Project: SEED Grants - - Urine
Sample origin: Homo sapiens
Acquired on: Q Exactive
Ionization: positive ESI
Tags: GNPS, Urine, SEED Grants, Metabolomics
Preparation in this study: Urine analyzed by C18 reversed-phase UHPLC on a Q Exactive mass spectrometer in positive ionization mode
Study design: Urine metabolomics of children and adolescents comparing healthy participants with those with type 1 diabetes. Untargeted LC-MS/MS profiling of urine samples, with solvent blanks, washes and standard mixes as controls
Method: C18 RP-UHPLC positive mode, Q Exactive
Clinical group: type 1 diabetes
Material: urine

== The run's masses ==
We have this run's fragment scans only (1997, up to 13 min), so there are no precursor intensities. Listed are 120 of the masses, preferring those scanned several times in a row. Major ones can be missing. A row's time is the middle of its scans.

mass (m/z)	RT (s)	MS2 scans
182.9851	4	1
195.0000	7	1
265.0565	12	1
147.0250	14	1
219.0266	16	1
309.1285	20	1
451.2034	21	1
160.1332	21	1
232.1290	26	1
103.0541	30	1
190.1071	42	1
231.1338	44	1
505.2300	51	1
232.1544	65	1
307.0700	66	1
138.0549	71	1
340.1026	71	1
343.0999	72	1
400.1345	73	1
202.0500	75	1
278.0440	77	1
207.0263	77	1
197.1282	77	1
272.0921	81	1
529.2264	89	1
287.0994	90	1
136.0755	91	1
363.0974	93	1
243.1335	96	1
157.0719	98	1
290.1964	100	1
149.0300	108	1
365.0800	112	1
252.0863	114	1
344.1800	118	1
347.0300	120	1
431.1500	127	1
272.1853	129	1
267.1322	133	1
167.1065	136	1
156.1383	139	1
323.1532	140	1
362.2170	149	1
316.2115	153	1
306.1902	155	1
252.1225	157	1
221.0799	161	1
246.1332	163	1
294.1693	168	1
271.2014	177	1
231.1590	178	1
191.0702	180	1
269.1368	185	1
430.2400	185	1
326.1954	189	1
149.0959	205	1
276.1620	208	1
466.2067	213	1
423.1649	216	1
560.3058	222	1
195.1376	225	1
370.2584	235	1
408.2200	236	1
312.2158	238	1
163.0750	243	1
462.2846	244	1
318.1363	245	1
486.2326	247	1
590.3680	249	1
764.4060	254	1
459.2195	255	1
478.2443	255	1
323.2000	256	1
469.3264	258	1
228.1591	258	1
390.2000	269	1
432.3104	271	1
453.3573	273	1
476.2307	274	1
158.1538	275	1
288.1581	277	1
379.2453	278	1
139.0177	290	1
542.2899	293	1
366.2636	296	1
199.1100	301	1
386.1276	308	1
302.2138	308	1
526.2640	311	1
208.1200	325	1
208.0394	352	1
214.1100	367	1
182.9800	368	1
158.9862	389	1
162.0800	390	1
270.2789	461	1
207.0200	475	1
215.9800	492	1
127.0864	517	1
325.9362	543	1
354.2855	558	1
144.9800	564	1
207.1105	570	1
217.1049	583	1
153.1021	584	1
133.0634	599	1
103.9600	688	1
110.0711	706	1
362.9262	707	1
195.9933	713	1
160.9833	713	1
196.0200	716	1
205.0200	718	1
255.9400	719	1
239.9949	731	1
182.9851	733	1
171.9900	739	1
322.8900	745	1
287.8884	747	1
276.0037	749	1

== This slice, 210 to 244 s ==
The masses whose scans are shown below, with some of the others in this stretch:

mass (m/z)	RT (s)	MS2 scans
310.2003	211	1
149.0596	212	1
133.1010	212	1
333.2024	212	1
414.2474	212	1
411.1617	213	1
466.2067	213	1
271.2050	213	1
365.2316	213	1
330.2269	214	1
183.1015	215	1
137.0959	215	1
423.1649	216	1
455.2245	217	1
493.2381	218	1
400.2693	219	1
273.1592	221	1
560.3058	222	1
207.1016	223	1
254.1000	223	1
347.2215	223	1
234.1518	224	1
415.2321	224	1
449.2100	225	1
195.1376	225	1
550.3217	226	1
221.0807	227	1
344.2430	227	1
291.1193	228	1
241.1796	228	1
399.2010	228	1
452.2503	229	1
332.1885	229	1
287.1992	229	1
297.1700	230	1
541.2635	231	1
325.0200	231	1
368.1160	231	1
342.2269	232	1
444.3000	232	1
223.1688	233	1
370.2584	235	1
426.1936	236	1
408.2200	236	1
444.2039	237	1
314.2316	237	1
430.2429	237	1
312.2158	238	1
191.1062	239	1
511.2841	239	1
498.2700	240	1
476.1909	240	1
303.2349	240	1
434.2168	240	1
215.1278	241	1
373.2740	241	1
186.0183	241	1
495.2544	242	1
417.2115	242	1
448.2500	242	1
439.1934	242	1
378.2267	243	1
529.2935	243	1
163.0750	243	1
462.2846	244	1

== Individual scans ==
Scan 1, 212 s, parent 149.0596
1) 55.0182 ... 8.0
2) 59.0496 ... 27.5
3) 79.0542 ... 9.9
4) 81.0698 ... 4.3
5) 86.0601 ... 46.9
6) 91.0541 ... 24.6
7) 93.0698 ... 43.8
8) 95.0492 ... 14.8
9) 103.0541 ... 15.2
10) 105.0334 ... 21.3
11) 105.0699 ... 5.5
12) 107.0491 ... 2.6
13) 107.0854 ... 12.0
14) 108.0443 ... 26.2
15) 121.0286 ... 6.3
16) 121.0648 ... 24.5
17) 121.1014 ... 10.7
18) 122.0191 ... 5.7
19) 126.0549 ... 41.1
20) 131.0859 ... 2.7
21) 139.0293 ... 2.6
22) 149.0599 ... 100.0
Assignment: The ion is C9H9O2+.
Peak assignments:
55.0182 = C3H3O+
79.0542 = C6H7+
91.0541 = C7H7+
93.0698 = C7H9+
95.0492 = C6H7O+
103.0541 = C8H7+
105.0334 = C7H5O+
105.0699 = C8H9+
107.0491 = C7H7O+
121.0286 = C7H5O2+
121.0648 = C8H9O+
149.0599 = precursor

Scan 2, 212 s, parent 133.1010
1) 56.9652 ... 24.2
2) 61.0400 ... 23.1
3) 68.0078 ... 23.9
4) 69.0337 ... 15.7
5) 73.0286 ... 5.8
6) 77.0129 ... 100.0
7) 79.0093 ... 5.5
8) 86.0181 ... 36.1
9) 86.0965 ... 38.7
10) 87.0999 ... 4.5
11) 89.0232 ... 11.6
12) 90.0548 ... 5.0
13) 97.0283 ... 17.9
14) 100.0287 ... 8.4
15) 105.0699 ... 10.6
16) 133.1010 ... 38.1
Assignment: Precursor loses C2H4 to 105.0699. By mass alone: 105.0699 C8H9+.

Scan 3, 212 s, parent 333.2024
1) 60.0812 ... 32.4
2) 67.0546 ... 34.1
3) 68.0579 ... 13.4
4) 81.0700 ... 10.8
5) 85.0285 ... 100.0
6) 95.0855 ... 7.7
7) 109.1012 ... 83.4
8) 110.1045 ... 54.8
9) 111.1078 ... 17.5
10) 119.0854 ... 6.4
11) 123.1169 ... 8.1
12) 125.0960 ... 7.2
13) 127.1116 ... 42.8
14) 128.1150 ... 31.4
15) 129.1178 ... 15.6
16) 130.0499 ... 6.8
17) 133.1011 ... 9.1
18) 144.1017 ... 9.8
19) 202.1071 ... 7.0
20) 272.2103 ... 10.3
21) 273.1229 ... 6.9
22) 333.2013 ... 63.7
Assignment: Ion formula probably C15H29N2O6+.
Peak assignments:
60.0812 = C3H10N+
67.0546 = C5H7+
81.0700 = C6H9+
85.0285 = C4H5O2+
95.0855 = C7H11+
109.1012 = C8H13+
119.0854 = C9H11+
123.1169 = C9H15+
125.0960 = C8H13O+
127.1116 = C8H15O+
130.0499 = C5H8NO3+
133.1011 = C10H13+
144.1017 = C7H14NO2+
202.1071 = C9H16NO4+
333.2013 = precursor

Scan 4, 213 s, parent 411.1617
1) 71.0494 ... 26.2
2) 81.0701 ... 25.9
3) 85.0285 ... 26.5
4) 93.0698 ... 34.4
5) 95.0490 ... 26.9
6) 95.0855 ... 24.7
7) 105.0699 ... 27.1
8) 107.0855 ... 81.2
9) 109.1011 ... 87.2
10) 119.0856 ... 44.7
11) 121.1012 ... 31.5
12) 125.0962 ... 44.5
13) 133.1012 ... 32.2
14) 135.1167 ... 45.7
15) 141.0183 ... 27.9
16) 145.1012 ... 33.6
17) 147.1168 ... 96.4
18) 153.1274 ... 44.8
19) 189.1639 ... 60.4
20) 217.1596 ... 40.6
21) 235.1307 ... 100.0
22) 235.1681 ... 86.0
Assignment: C18H28NaO9+; most likely C18H28O9 as [M+Na]+. No structure assigned.
Peak assignments:
71.0494 = C4H7O+
81.0701 = C6H9+
85.0285 = C4H5O2+
93.0698 = C7H9+
95.0490 = C6H7O+
95.0855 = C7H11+
105.0699 = C8H9+
107.0855 = C8H11+
109.1011 = C8H13+
119.0856 = C9H11+
121.1012 = C9H13+
125.0962 = C8H13O+
133.1012 = C10H13+
135.1167 = C10H15+
141.0183 = C6H5O4+
145.1012 = C11H13+
147.1168 = C11H15+
153.1274 = C10H17O+
189.1639 = C14H21+
217.1596 = C15H21O+
235.1307 = C12H20NaO3+

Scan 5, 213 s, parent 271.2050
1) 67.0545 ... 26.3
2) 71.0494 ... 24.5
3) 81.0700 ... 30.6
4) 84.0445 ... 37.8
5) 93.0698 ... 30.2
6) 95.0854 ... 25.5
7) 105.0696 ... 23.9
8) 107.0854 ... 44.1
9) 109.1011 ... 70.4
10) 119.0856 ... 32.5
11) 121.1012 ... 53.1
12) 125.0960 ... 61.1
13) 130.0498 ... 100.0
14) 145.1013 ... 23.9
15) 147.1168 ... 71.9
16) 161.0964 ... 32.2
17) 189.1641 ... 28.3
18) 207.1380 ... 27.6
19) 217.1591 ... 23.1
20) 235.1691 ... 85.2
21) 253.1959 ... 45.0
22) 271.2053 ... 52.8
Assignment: Ion formula probably C19H27O+.
Peak assignments:
67.0545 = C5H7+
71.0494 = C4H7O+
81.0700 = C6H9+
93.0698 = C7H9+
95.0854 = C7H11+
105.0696 = C8H9+
107.0854 = C8H11+
109.1011 = C8H13+
119.0856 = C9H11+
121.1012 = C9H13+
125.0960 = C8H13O+
145.1013 = C11H13+
147.1168 = C11H15+
161.0964 = C11H13O+
189.1641 = C14H21+
217.1591 = C15H21O+
253.1959 = C19H25+
271.2053 = precursor

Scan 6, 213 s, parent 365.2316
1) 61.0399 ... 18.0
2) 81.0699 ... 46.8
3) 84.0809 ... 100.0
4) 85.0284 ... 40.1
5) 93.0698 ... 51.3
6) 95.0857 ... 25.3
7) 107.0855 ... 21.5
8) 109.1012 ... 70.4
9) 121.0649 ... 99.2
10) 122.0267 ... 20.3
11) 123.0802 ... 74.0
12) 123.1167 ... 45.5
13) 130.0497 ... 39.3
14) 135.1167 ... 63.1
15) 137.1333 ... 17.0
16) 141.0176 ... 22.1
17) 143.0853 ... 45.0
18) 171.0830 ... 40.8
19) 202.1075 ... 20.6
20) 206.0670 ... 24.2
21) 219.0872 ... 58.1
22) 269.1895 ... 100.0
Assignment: By mass alone: 143.0853 C11H11+, 135.1167 C10H15+, 130.0497 C5H8NO3+, 123.1167 C9H15+, 123.0802 C8H11O+, 121.0649 C8H9O+, 109.1012 C8H13+, 107.0855 C8H11+, 95.0857 C7H11+, 93.0698 C7H9+, 85.0284 C4H5O2+, 84.0809 C5H10N+, 81.0699 C6H9+. Often a marker: 84.0809 (lysine or pipecolate immonium); isomers are possible.

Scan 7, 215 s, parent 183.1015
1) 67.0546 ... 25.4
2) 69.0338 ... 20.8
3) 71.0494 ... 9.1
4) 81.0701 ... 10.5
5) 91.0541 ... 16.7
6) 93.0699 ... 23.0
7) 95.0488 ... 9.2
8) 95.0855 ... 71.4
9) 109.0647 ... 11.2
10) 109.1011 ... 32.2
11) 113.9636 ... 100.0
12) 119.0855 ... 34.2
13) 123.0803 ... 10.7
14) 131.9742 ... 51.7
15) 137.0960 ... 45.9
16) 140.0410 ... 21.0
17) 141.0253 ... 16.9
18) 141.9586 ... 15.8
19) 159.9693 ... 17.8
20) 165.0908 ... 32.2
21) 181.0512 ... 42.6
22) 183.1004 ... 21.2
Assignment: C10H15O3+; most likely C10H14O3 as [M+H]+. No structure assigned.
Peak assignments:
67.0546 = C5H7+
69.0338 = C4H5O+
71.0494 = C4H7O+
81.0701 = C6H9+
91.0541 = C7H7+
93.0699 = C7H9+
95.0488 = C6H7O+
95.0855 = C7H11+
109.0647 = C7H9O+
109.1011 = C8H13+
119.0855 = C9H11+
123.0803 = C8H11O+
137.0960 = C9H13O+
165.0908 = C10H13O2+
183.1004 = precursor

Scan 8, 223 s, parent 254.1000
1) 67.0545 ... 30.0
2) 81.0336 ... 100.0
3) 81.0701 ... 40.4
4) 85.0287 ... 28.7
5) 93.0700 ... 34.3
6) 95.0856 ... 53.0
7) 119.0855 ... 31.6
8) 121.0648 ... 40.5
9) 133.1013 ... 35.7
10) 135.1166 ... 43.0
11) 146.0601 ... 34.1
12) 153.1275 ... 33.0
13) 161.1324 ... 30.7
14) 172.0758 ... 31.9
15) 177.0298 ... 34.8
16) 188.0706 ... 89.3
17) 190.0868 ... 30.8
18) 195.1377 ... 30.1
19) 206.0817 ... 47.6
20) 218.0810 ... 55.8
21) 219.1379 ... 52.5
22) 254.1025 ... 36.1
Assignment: By mass alone: 95.0856 C7H11+, 93.0700 C7H9+, 85.0287 C4H5O2+, 81.0701 C6H9+, 81.0336 C5H5O+, 67.0545 C5H7+.

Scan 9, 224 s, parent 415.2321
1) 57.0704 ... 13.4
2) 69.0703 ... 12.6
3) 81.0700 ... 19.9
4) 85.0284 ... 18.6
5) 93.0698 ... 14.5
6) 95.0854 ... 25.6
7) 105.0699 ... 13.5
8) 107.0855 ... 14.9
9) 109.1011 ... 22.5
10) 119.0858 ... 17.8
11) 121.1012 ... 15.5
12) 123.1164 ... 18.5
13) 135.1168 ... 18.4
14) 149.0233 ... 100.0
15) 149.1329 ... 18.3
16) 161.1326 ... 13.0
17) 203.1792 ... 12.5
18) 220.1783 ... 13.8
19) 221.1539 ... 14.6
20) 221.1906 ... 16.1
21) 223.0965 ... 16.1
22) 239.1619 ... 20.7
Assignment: Ion formula probably C21H35O8+.
Peak assignments:
57.0704 = C4H9+
69.0703 = C5H9+
81.0700 = C6H9+
85.0284 = C4H5O2+
93.0698 = C7H9+
95.0854 = C7H11+
105.0699 = C8H9+
107.0855 = C8H11+
109.1011 = C8H13+
119.0858 = C9H11+
121.1012 = C9H13+
123.1164 = C9H15+
135.1168 = C10H15+
149.0233 = C8H5O3+
149.1329 = C11H17+
161.1326 = C12H17+
203.1792 = C15H23+
221.1539 = C14H21O2+
221.1906 = C15H25O+
223.0965 = C12H15O4+

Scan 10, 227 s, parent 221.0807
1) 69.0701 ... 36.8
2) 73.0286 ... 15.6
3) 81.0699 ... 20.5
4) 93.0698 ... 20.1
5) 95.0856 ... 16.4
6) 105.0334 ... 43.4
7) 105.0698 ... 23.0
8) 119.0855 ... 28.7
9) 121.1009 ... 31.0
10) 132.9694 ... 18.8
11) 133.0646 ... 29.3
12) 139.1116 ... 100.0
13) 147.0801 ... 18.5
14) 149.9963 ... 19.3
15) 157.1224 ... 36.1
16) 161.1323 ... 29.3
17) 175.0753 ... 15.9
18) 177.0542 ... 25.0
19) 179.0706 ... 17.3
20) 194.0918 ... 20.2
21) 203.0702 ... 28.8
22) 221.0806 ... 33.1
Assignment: The ion is C12H13O4+.
Peak assignments:
69.0701 = C5H9+
73.0286 = C3H5O2+
81.0699 = C6H9+
93.0698 = C7H9+
105.0334 = C7H5O+
105.0698 = C8H9+
119.0855 = C9H11+
121.1009 = C9H13+
133.0646 = C9H9O+
147.0801 = C10H11O+
175.0753 = C11H11O2+
177.0542 = C10H9O3+
179.0706 = C10H11O3+
203.0702 = C12H11O3+
221.0806 = precursor

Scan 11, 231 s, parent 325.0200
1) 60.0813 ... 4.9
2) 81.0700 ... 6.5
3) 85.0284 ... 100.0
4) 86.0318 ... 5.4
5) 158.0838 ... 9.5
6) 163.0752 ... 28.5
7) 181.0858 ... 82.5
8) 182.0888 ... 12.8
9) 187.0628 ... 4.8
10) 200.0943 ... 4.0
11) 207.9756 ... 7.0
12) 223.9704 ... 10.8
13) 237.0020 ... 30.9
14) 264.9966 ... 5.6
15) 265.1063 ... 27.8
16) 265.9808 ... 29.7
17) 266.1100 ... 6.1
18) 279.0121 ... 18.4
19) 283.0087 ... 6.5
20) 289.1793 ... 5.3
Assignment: By mass alone: 85.0284 C4H5O2+, 81.0700 C6H9+. Often a marker: 85.0284 (the acylcarnitine marker); isomers are possible.

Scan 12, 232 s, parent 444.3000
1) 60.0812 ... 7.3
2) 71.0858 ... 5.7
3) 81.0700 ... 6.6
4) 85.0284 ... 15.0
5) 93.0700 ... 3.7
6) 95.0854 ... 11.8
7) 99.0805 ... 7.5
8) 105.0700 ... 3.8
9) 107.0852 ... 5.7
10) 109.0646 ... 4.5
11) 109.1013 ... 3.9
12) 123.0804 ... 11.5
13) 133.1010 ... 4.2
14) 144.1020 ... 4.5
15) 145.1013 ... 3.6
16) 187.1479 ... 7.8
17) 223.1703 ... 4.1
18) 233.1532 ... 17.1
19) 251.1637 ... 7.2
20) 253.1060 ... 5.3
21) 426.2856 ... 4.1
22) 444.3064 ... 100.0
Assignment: By mass alone: 145.1013 C11H13+, 144.1020 C7H14NO2+, 133.1010 C10H13+, 123.0804 C8H11O+, 109.1013 C8H13+, 109.0646 C7H9O+, 107.0852 C8H11+, 105.0700 C8H9+, 99.0805 C6H11O+, 95.0854 C7H11+, 93.0700 C7H9+, 85.0284 C4H5O2+, 81.0700 C6H9+, 71.0858 C5H11+, 60.0812 C3H10N+. Often a marker: 85.0284 (the acylcarnitine marker); isomers are possible. Ranked ion formulas (unconfirmed): C20H48NO5P2+ 0.08.

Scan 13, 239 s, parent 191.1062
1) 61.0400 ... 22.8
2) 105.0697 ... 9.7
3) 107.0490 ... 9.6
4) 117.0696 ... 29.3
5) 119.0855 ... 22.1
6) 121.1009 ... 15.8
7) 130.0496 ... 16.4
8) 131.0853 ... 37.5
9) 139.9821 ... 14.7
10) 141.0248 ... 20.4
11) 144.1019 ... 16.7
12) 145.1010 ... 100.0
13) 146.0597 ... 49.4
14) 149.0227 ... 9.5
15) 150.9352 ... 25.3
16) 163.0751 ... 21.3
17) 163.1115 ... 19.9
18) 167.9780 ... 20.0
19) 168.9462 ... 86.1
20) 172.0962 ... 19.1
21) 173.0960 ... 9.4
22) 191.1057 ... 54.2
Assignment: The ion is C12H15O2+.

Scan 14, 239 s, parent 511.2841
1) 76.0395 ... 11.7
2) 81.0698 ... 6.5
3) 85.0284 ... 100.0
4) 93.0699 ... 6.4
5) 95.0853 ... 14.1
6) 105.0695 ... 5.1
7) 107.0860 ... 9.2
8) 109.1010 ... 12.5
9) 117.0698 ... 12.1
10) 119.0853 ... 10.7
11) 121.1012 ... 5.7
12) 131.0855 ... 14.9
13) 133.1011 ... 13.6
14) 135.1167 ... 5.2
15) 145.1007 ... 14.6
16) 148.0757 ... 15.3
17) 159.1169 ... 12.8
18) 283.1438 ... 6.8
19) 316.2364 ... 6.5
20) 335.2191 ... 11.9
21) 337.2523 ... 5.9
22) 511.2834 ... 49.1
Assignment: By mass alone: 159.1169 C12H15+, 145.1007 C11H13+, 135.1167 C10H15+, 133.1011 C10H13+, 131.0855 C10H11+, 121.1012 C9H13+, 119.0853 C9H11+, 117.0698 C9H9+, 109.1010 C8H13+, 107.0860 C8H11+, 105.0695 C8H9+, 95.0853 C7H11+, 93.0699 C7H9+, 85.0284 C4H5O2+, 81.0698 C6H9+, 76.0395 C2H6NO2+. Ranked ion formulas (unconfirmed): C26H43N2O6S+ 0.12.

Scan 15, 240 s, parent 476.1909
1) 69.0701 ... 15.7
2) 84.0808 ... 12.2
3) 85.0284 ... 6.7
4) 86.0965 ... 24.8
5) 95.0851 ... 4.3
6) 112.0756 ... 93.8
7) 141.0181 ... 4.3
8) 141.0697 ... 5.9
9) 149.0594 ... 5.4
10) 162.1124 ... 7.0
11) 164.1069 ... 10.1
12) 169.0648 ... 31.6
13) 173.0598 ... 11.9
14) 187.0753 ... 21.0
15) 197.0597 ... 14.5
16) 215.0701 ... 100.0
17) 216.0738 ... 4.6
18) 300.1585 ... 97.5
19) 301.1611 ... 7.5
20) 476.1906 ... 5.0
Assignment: C24H30NO9+; most likely C24H29NO9 as [M+H]+. No structure assigned.
Peak assignments:
69.0701 = C5H9+
84.0808 = C5H10N+
85.0284 = C4H5O2+
86.0965 = C5H12N+
95.0851 = C7H11+
112.0756 = C6H10NO+
141.0181 = C6H5O4+
141.0697 = C11H9+
149.0594 = C9H9O2+
162.1124 = C7H16NO3+
164.1069 = C10H14NO+
169.0648 = C12H9O+
173.0598 = C11H9O2+
187.0753 = C12H11O2+
197.0597 = C13H9O2+
215.0701 = C13H11O3+
300.1585 = C18H22NO3+
476.1906 = precursor

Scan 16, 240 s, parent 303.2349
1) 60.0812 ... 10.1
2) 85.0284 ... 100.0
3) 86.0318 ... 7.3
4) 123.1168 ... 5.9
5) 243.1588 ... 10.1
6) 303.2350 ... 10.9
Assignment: By mass alone: 85.0284 C4H5O2+, 60.0812 C3H10N+. Often a marker: 85.0284 (the acylcarnitine marker); isomers are possible.

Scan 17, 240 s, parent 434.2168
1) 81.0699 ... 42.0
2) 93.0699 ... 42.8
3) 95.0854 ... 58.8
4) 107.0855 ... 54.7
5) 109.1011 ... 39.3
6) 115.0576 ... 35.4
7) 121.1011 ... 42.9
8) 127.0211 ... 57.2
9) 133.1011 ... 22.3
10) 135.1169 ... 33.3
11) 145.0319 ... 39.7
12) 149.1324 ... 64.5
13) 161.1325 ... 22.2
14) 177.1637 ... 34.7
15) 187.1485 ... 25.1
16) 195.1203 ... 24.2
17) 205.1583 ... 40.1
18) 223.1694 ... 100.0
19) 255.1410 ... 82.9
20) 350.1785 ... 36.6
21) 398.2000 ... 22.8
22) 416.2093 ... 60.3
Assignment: By mass alone: 161.1325 C12H17+, 149.1324 C11H17+, 135.1169 C10H15+, 133.1011 C10H13+, 121.1011 C9H13+, 109.1011 C8H13+, 107.0855 C8H11+, 95.0854 C7H11+, 93.0699 C7H9+, 81.0699 C6H9+.

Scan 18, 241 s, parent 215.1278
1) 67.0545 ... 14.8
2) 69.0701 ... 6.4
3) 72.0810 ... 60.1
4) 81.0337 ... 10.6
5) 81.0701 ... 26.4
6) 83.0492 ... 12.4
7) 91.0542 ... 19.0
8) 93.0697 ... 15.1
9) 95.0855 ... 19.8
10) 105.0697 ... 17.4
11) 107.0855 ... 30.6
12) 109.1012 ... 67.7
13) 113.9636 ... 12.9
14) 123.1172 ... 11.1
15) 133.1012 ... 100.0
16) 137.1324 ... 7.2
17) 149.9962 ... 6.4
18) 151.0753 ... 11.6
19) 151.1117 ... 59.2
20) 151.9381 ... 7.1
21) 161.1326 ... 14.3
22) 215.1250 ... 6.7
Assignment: C11H19O4+; most likely C11H18O4 as [M+H]+. No structure assigned.
Peak assignments:
67.0545 = C5H7+
69.0701 = C5H9+
81.0337 = C5H5O+
81.0701 = C6H9+
83.0492 = C5H7O+
91.0542 = C7H7+
93.0697 = C7H9+
95.0855 = C7H11+
105.0697 = C8H9+
107.0855 = C8H11+
109.1012 = C8H13+
123.1172 = C9H15+
133.1012 = C10H13+
137.1324 = C10H17+
151.0753 = C9H11O2+
151.1117 = C10H15O+

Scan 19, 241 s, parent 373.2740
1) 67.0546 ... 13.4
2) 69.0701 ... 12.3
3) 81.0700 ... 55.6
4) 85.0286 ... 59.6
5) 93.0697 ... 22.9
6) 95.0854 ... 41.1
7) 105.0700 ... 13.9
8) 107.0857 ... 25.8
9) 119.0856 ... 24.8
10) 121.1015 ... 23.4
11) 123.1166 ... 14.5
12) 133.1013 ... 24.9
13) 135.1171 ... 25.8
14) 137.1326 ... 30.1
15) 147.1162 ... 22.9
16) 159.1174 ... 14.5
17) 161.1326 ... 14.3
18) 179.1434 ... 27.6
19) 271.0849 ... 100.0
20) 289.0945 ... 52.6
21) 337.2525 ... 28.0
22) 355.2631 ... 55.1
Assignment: Ion formula probably C24H37O3+.
Peak assignments:
67.0546 = C5H7+
69.0701 = C5H9+
81.0700 = C6H9+
85.0286 = C4H5O2+
93.0697 = C7H9+
95.0854 = C7H11+
105.0700 = C8H9+
107.0857 = C8H11+
119.0856 = C9H11+
121.1015 = C9H13+
123.1166 = C9H15+
133.1013 = C10H13+
135.1171 = C10H15+
137.1326 = C10H17+
147.1162 = C11H15+
159.1174 = C12H15+
161.1326 = C12H17+
179.1434 = C12H19O+
337.2525 = C24H33O+
355.2631 = C24H35O2+

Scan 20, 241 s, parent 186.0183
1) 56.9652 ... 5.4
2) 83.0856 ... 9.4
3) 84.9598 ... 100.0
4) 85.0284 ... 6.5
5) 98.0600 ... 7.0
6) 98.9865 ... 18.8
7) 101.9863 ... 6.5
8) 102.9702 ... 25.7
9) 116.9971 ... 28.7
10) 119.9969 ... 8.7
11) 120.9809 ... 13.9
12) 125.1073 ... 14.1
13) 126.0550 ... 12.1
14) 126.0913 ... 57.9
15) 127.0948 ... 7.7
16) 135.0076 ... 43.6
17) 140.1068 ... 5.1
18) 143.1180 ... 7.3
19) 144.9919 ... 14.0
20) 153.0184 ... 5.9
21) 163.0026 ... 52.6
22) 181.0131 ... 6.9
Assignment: No confident match or formula.

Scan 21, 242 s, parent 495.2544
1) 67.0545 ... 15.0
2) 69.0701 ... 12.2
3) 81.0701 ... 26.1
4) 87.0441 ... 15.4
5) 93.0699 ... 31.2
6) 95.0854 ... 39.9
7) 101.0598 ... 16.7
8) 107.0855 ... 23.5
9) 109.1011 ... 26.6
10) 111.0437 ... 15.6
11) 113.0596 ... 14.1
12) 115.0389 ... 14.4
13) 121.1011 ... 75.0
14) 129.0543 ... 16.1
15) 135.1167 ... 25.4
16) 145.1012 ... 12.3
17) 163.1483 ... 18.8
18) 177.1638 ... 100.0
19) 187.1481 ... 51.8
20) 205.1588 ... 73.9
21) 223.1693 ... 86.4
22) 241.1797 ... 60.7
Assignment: Ranked ion formulas (unconfirmed): C21H39N2O11+ 0.54. Under C21H39N2O11+: assigned product ions: 241.1797 C14H25O3+, 223.1693 C14H23O2+, 205.1588 C14H21O+, 187.1481 C14H19+, 177.1638 C13H21+, 163.1483 C12H19+, 145.1012 C11H13+, 135.1167 C10H15+, 129.0543 C6H9O3+, 121.1011 C9H13+, 115.0389 C5H7O3+, 113.0596 C6H9O2+, 111.0437 C6H7O2+, 109.1011 C8H13+, 107.0855 C8H11+, 101.0598 C5H9O2+, 95.0854 C7H11+, 93.0699 C7H9+, 87.0441 C4H7O2+, 81.0701 C6H9+, 69.0701 C5H9+, 67.0545 C5H7+.

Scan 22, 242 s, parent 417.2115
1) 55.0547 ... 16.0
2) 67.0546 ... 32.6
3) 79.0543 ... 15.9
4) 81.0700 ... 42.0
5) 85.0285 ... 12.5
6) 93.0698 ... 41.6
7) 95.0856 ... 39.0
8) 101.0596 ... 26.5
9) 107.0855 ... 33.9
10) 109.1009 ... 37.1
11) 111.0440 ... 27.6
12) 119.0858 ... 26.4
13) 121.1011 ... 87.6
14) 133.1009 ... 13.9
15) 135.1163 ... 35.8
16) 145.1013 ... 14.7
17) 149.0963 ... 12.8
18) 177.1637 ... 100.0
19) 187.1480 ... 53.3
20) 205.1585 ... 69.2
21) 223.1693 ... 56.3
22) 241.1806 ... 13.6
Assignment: Ion formula probably C20H33O9+.
Peak assignments:
55.0547 = C4H7+
67.0546 = C5H7+
79.0543 = C6H7+
81.0700 = C6H9+
85.0285 = C4H5O2+
93.0698 = C7H9+
95.0856 = C7H11+
101.0596 = C5H9O2+
107.0855 = C8H11+
109.1009 = C8H13+
111.0440 = C6H7O2+
119.0858 = C9H11+
121.1011 = C9H13+
133.1009 = C10H13+
135.1163 = C10H15+
145.1013 = C11H13+
149.0963 = C10H13O+
177.1637 = C13H21+
187.1480 = C14H19+
205.1585 = C14H21O+
223.1693 = C14H23O2+
241.1806 = C14H25O3+

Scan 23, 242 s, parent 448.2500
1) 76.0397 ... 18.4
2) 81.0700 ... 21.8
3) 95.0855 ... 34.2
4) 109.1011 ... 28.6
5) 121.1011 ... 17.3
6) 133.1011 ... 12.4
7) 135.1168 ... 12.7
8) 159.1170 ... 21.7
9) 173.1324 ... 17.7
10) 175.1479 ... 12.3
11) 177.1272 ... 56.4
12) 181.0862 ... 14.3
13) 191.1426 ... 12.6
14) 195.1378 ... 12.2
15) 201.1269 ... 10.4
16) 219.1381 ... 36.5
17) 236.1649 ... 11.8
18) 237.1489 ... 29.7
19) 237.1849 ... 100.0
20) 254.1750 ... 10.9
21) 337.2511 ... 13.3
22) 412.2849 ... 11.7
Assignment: By mass alone: 173.1324 C13H17+, 159.1170 C12H15+, 135.1168 C10H15+, 133.1011 C10H13+, 121.1011 C9H13+, 109.1011 C8H13+, 95.0855 C7H11+, 81.0700 C6H9+, 76.0397 C2H6NO2+. Ranked ion formulas (unconfirmed): C25H38NO4S+ 0.42.

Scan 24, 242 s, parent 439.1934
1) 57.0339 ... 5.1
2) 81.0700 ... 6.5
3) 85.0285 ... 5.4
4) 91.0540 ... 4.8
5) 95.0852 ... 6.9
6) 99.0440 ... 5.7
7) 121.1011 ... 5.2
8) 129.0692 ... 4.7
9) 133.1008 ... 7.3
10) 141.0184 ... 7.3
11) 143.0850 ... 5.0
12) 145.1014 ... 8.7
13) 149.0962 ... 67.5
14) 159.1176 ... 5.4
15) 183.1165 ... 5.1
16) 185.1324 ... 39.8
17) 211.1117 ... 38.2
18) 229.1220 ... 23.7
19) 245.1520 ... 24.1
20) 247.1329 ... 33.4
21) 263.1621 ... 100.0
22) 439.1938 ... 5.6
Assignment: C20H32NaO9+; most likely C20H32O9 as [M+Na]+. No structure assigned. This scan alone may not settle the call.
Peak assignments:
57.0339 = C3H5O+
81.0700 = C6H9+
85.0285 = C4H5O2+
91.0540 = C7H7+
95.0852 = C7H11+
99.0440 = C5H7O2+
121.1011 = C9H13+
129.0692 = C10H9+
133.1008 = C10H13+
141.0184 = C6H5O4+
143.0850 = C11H11+
145.1014 = C11H13+
149.0962 = C10H13O+
159.1176 = C12H15+
183.1165 = C14H15+
185.1324 = C14H17+
211.1117 = C15H15O+
229.1220 = C15H17O2+
245.1520 = C14H22NaO2+
247.1329 = C15H19O3+
263.1621 = C14H24NaO3+
439.1938 = precursor

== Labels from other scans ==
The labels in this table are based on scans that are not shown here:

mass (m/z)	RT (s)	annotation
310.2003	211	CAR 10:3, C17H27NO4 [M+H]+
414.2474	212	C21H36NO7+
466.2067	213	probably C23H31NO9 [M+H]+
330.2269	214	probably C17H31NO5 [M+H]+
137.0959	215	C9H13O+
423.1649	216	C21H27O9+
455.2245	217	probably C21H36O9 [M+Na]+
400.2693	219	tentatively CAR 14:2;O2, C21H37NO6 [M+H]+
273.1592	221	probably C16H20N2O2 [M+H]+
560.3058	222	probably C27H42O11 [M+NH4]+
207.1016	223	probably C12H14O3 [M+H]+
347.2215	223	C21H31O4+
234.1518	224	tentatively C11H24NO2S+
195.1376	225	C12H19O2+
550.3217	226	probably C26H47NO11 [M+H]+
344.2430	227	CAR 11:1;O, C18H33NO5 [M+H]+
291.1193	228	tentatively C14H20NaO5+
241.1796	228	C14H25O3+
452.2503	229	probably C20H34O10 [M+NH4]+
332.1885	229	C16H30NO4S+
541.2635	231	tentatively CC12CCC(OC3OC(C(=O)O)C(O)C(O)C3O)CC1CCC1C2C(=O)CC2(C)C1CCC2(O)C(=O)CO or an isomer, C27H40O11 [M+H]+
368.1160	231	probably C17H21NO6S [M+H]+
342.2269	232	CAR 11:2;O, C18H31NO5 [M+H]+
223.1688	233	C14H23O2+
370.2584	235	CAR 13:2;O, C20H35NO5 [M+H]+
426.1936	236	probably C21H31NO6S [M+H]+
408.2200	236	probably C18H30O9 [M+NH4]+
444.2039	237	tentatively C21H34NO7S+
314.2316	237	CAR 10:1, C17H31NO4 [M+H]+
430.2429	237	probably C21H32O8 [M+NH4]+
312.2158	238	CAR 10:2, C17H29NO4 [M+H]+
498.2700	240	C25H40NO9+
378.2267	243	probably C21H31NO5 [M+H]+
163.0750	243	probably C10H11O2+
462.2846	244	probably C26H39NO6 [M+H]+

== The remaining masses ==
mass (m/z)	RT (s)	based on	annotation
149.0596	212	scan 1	C9H9O2+
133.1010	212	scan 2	unknown
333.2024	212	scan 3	tentatively C15H29N2O6+
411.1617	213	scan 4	probably C18H28O9 [M+Na]+
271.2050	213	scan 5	tentatively C19H27O+
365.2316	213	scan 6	unknown
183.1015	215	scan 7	probably C10H14O3 [M+H]+
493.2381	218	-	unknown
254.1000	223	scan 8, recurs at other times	unknown (perhaps background, or a peak's tail)
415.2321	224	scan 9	tentatively C21H35O8+
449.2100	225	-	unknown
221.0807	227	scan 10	C12H13O4+
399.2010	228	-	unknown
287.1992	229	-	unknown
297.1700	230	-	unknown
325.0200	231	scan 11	unknown
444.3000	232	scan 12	unknown
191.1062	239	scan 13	probably C12H15O2+
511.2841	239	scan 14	unknown
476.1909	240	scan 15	probably C24H29NO9 [M+H]+
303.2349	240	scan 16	unknown
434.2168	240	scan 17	unknown
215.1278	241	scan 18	probably C11H18O4 [M+H]+
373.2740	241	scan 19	tentatively C24H37O3+
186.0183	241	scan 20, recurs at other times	unknown (perhaps background, or a peak's tail)
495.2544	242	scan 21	unknown
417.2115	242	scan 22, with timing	probably [M+H]+ of the molecule that gives 439.1934 (C20H32O9)
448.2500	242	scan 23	unknown
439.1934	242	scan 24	probably C20H32O9 [M+Na]+
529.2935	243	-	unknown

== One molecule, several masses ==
- At 242 s, 2 masses probably come from one molecule, C20H32O9: 439.1934 [M+Na]+ and 417.2115 [M+H]+.